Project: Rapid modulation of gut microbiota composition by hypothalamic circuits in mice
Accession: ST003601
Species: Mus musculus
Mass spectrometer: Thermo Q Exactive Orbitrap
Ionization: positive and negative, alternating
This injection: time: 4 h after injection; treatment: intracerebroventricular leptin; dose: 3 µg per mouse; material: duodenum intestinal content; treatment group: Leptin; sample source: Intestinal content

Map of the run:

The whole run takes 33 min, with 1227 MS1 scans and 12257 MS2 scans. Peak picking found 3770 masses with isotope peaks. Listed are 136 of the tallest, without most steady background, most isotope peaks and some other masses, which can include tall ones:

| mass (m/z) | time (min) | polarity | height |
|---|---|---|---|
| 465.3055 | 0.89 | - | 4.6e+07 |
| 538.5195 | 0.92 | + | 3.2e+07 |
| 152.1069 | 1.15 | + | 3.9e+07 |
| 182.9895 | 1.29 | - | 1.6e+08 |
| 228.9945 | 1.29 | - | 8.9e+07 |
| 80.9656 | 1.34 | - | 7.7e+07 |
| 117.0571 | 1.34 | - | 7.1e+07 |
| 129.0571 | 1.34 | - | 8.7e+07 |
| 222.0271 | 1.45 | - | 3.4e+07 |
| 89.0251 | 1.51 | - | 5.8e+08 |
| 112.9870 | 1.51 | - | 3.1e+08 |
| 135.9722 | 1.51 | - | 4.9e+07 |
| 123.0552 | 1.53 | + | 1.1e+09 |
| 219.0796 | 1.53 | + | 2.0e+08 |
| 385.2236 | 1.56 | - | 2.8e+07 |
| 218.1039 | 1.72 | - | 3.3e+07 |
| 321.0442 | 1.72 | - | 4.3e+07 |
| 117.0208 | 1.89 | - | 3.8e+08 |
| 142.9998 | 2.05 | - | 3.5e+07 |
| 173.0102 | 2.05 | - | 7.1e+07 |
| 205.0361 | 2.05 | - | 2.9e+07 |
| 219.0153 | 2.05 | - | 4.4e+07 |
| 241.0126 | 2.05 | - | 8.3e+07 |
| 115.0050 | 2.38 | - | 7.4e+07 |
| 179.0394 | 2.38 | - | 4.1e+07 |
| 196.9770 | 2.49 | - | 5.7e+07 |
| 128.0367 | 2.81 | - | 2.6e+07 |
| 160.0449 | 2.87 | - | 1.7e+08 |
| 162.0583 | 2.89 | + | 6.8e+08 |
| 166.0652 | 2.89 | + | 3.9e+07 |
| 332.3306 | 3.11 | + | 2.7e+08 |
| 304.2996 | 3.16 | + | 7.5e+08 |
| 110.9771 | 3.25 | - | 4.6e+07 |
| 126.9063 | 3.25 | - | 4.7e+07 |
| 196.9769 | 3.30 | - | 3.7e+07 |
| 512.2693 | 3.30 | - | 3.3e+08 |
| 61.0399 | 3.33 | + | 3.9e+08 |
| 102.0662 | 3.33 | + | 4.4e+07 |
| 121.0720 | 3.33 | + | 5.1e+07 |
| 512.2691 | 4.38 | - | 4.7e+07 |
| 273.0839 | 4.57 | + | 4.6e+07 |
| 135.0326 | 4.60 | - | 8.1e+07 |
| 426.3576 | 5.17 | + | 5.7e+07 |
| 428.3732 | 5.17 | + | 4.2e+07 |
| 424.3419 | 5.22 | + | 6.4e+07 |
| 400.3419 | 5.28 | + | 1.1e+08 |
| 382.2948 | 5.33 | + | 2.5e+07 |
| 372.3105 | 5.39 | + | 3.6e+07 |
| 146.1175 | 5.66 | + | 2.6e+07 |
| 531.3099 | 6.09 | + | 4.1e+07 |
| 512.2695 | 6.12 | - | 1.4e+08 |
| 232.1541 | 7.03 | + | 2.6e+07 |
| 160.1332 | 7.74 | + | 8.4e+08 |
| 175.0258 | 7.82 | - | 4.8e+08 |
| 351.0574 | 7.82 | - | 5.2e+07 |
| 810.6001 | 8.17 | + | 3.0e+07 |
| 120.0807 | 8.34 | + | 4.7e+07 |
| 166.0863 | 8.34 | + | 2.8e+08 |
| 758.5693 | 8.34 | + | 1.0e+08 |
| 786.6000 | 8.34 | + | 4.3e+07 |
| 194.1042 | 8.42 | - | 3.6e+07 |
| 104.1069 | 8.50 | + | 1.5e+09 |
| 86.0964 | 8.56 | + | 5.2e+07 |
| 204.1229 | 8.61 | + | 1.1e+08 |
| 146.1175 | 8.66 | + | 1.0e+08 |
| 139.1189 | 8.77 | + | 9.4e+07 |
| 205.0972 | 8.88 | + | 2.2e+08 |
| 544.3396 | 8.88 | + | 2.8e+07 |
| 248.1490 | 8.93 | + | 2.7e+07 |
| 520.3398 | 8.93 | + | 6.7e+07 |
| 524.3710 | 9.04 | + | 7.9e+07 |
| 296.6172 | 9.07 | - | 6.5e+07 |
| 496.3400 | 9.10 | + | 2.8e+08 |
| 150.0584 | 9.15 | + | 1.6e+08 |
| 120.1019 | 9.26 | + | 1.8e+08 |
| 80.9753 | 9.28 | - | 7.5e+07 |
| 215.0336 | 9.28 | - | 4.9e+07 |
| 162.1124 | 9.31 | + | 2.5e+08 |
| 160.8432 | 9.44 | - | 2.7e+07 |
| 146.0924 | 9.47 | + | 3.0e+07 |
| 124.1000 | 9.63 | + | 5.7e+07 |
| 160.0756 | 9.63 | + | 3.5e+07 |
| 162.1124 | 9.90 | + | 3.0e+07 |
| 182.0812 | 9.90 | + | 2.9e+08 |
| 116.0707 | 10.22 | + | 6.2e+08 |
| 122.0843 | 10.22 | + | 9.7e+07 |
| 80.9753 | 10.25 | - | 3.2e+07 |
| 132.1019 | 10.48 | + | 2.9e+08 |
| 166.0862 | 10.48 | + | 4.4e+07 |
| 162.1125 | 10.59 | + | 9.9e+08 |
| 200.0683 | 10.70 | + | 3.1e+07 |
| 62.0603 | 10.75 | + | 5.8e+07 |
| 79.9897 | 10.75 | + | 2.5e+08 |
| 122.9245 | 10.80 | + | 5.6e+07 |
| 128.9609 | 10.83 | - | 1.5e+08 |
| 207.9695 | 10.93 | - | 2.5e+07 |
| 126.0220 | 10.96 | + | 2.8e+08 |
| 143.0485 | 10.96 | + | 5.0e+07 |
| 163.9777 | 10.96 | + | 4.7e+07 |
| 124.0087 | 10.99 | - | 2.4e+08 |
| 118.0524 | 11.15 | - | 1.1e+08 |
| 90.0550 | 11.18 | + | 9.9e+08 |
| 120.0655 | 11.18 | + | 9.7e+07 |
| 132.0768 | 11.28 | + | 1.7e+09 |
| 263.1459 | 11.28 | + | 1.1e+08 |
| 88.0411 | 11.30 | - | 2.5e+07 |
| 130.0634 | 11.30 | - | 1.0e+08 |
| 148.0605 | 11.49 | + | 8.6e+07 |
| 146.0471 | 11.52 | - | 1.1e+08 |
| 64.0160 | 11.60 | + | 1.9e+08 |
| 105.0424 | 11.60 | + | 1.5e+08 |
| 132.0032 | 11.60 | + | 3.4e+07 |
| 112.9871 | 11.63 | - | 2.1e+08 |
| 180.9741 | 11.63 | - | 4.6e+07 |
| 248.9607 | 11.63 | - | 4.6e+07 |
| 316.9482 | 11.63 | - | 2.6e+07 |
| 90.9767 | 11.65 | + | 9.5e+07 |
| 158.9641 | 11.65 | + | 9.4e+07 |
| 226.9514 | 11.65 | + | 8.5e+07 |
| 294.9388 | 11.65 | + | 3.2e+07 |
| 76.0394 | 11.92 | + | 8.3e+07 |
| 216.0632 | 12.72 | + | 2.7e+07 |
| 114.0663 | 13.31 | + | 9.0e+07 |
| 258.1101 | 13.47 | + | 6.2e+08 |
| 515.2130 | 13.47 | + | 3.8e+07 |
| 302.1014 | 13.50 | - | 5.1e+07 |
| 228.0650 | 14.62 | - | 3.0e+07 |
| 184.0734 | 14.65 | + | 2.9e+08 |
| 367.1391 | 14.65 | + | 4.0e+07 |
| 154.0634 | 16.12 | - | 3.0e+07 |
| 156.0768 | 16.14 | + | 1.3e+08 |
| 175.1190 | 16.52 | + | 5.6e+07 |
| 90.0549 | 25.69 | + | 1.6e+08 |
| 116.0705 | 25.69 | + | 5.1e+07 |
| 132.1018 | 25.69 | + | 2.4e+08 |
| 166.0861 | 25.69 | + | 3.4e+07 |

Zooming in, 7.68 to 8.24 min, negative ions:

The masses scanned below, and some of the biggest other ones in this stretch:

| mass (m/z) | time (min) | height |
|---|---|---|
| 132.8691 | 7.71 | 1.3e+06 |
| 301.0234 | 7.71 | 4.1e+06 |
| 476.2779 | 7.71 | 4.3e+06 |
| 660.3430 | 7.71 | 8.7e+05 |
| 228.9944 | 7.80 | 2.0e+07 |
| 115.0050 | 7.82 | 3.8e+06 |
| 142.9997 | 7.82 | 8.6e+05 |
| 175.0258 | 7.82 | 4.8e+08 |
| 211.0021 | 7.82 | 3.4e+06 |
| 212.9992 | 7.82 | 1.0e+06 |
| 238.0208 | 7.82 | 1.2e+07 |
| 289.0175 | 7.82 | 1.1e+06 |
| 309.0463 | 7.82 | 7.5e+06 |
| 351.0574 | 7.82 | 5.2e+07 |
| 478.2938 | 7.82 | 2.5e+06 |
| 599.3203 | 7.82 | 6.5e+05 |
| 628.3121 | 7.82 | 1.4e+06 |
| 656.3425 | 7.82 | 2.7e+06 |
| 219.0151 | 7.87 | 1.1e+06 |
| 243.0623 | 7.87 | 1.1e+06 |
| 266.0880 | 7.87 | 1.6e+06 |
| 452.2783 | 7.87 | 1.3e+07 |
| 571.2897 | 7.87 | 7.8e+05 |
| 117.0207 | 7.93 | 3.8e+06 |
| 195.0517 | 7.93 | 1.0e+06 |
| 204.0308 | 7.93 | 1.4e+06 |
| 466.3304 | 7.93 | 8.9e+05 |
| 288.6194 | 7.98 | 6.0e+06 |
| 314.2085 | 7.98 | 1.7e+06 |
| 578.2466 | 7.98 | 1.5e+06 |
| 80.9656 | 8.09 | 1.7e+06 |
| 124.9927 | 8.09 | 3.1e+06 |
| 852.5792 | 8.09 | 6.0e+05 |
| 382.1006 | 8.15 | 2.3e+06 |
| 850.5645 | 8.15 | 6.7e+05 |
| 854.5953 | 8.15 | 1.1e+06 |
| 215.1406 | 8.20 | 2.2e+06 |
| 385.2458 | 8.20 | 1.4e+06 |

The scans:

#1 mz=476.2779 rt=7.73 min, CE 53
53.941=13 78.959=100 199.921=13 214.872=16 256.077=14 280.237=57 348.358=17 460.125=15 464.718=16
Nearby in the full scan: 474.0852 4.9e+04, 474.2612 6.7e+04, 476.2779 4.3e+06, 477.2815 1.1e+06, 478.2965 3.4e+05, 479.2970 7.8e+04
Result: The ion is C23H43NO7P-. A better scan would help confirm this.

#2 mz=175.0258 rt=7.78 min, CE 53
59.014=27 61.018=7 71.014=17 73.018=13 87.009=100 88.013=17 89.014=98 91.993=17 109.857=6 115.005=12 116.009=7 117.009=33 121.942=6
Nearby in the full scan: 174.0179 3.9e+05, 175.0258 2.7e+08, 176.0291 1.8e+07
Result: Ion formula probably C6H7O6-. Much of the strong signal is not assigned to this ion.

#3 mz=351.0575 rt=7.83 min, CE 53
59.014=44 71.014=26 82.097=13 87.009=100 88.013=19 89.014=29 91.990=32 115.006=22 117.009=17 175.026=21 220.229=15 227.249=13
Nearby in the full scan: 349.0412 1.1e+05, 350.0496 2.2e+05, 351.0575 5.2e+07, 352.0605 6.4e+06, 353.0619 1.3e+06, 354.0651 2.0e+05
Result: Ion formula probably C12H15O12-.
Annotated peaks: m/z 59.014 C2H3O2- | m/z 71.014 C3H3O2- | m/z 87.009 C3H3O3- | m/z 175.026 C6H7O6-

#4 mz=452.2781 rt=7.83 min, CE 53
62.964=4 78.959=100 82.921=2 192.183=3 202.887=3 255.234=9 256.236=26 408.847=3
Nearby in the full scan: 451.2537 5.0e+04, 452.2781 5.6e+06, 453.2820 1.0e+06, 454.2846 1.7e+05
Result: Probably PE O-16:0, C21H44NO7P, as [M-H]-.
Annotated peaks: m/z 78.959 O3P- | m/z 255.234 C16H31O2-

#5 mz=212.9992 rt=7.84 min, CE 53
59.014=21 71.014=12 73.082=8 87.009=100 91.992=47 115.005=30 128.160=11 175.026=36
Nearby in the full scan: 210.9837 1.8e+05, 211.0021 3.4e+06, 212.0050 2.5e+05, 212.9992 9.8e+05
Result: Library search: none. No formula scored well. Low-mass fragments fit 71.014 C3H3O2-, 59.014 C2H3O2-.

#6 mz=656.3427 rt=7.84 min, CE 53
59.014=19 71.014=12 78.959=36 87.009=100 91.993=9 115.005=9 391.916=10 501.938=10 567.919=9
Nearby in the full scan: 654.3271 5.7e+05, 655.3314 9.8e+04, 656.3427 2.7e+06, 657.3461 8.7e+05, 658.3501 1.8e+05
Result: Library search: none. No formula scored well. Low-mass fragments fit 71.014 C3H3O2-, 59.014 C2H3O2-.

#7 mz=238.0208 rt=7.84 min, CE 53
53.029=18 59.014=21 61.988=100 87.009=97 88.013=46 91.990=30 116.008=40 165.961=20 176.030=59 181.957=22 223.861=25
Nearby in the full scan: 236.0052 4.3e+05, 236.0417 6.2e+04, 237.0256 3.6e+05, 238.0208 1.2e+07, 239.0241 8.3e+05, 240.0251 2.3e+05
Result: Elutes with scan 2, and together they fit one molecule, C6H8O6, as [M-H]- there and [M+NO3]- here. From this scan alone: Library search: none. No formula scored well. Losses from the precursor: C6H8O6 to 61.988.

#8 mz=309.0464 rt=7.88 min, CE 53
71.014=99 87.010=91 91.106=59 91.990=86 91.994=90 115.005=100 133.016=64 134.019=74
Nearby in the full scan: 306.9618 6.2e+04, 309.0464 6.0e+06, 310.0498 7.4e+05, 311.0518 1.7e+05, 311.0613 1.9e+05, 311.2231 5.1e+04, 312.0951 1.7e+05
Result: Likely formula C10H14O11 ([M-H]-, ion C10H13O11-). A better scan would help confirm this.
Annotated peaks: m/z 71.014 C3H3O2- | m/z 87.010 C3H3O3- | m/z 115.005 C4H3O4-

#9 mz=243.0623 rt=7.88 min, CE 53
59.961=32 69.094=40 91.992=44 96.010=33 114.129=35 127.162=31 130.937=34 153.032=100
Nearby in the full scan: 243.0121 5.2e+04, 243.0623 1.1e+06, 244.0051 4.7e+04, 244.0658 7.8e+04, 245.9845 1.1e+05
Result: Ion formula probably C9H11N2O6-. Much of the strong signal is not assigned to this ion.

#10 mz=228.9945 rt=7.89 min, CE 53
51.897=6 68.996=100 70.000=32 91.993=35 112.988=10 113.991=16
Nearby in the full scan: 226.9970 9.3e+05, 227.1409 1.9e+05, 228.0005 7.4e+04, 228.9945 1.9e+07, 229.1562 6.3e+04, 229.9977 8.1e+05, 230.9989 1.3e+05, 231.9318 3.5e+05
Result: The ion is C4H3F6O4-. Likely class: Organooxygen compounds. A better scan would help confirm this.
Annotated peaks: m/z 68.996 CF3-

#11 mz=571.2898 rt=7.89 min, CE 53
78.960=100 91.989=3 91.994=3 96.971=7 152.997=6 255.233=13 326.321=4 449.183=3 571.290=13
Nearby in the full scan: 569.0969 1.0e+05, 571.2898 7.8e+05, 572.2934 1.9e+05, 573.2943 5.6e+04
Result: A weak lead: LPI 16:0, C25H49O12P, [M-H]-.
Annotated peaks: m/z 78.960 O3P- | m/z 96.971 H2O4P- | m/z 255.233 C16H31O2- | m/z 571.290 C25H48O12P- precursor

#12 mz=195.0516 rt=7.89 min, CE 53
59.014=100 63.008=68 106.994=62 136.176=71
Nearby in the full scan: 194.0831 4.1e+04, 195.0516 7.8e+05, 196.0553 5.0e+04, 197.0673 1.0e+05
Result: Ion formula probably C6H11O7-. A better scan would help confirm this.
Annotated peaks: m/z 59.014 C2H3O2- | m/z 63.008 CH3O3-

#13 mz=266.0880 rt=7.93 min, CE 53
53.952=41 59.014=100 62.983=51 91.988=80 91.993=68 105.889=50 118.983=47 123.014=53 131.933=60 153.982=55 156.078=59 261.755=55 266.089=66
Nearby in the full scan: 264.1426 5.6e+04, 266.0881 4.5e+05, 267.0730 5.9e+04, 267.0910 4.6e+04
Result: The ion is C9H16NO8-. A better scan would help confirm this. Much of the strong signal is not assigned to this ion.

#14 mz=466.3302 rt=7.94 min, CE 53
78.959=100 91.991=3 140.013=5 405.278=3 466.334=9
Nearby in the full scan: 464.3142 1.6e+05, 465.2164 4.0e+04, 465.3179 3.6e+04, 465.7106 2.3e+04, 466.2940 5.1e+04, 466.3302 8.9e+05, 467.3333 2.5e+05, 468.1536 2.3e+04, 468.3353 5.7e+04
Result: A weak lead: LPE O-18:0, C23H50NO6P, [M-H]-.
Annotated peaks: m/z 78.959 O3P- | m/z 466.334 C23H49NO6P- precursor

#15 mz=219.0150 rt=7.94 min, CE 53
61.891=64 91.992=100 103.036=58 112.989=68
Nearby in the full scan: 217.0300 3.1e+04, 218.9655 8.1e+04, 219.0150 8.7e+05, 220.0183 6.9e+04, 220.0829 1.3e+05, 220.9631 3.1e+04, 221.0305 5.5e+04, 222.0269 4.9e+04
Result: The ion is C7H7O8-. A better scan would help confirm this. Much of the strong signal is not assigned to this ion.

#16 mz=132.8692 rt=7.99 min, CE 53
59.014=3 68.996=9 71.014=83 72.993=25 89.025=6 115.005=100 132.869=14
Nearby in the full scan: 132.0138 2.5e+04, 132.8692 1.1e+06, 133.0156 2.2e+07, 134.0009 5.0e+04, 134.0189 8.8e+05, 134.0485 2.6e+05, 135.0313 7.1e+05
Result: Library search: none. No formula scored well. The spectrum may be mixed.

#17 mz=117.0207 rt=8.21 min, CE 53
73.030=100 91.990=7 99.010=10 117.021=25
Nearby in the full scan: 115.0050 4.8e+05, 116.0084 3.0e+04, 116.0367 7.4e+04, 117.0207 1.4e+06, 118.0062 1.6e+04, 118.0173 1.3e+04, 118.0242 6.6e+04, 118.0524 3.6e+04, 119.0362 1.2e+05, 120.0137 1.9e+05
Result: Ion formula probably C5HN4-. Another ion of the same compound would help confirm this.

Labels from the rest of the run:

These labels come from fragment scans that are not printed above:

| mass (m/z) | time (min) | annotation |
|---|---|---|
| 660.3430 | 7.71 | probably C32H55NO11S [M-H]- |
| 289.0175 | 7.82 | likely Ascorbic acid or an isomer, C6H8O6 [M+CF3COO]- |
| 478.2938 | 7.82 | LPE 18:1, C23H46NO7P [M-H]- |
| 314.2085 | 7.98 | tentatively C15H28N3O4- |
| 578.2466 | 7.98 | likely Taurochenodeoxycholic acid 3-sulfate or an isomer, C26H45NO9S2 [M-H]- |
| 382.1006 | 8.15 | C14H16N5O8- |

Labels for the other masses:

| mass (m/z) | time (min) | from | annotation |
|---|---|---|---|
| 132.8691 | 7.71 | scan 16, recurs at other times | unassigned (perhaps background, or a peak's tail) |
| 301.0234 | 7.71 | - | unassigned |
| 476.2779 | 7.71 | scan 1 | probably C23H43NO7P- |
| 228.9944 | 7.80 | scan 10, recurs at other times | probably C4H3F6O4- (perhaps background, or a peak's tail) |
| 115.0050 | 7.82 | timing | probably an in-source fragment of the molecule that gives 309.0463 (C10H14O11) |
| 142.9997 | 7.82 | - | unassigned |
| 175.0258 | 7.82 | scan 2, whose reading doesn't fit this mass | unassigned |
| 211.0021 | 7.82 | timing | probably [M+Cl]- of the molecule that gives 289.0175 (likely Ascorbic acid or an isomer) |
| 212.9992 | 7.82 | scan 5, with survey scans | probably an isotope peak of 211.0021 |
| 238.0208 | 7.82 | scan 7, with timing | probably [M+NO3]- of the molecule that gives 289.0175 (likely Ascorbic acid or an isomer) |
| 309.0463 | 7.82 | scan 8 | probably C10H14O11 [M-H]- |
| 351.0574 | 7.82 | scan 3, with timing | probably [2M-H]- of the molecule that gives 289.0175 (likely Ascorbic acid or an isomer) |
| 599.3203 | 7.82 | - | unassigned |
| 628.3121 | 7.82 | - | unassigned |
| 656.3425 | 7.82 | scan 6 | unassigned |
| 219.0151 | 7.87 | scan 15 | probably C7H7O8- (the spectrum may be mixed) |
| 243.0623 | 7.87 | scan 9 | tentatively C9H11N2O6- (the spectrum may be mixed) |
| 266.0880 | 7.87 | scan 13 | probably C9H16NO8- (the spectrum may be mixed) |
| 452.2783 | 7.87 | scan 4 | likely PE O-16:0, C21H44NO7P [M-H]- |
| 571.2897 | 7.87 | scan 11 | tentatively LPI 16:0, C25H49O12P [M-H]- |
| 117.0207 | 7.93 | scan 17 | tentatively C5HN4- |
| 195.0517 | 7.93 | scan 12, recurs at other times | tentatively C6H11O7- (perhaps background, or a peak's tail) |
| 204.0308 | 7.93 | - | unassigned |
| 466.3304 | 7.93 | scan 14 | tentatively LPE O-18:0, C23H50NO6P [M-H]- |
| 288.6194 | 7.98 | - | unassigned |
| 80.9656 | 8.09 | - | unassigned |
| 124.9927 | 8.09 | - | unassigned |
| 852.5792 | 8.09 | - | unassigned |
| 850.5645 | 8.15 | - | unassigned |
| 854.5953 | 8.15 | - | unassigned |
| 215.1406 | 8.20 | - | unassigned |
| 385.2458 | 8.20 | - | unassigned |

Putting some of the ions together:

- At 7.82 min, 4 masses probably come from one molecule, likely Ascorbic acid or an isomer (C6H8O6): 289.0175 [M+CF3COO]-, 211.0021 [M+Cl]-, 238.0208 [M+NO3]- and 351.0574 [2M-H]-.
- At 7.82 min, 2 masses probably come from one molecule, C10H14O11: 309.0463 [M-H]- and 115.0050 fragment.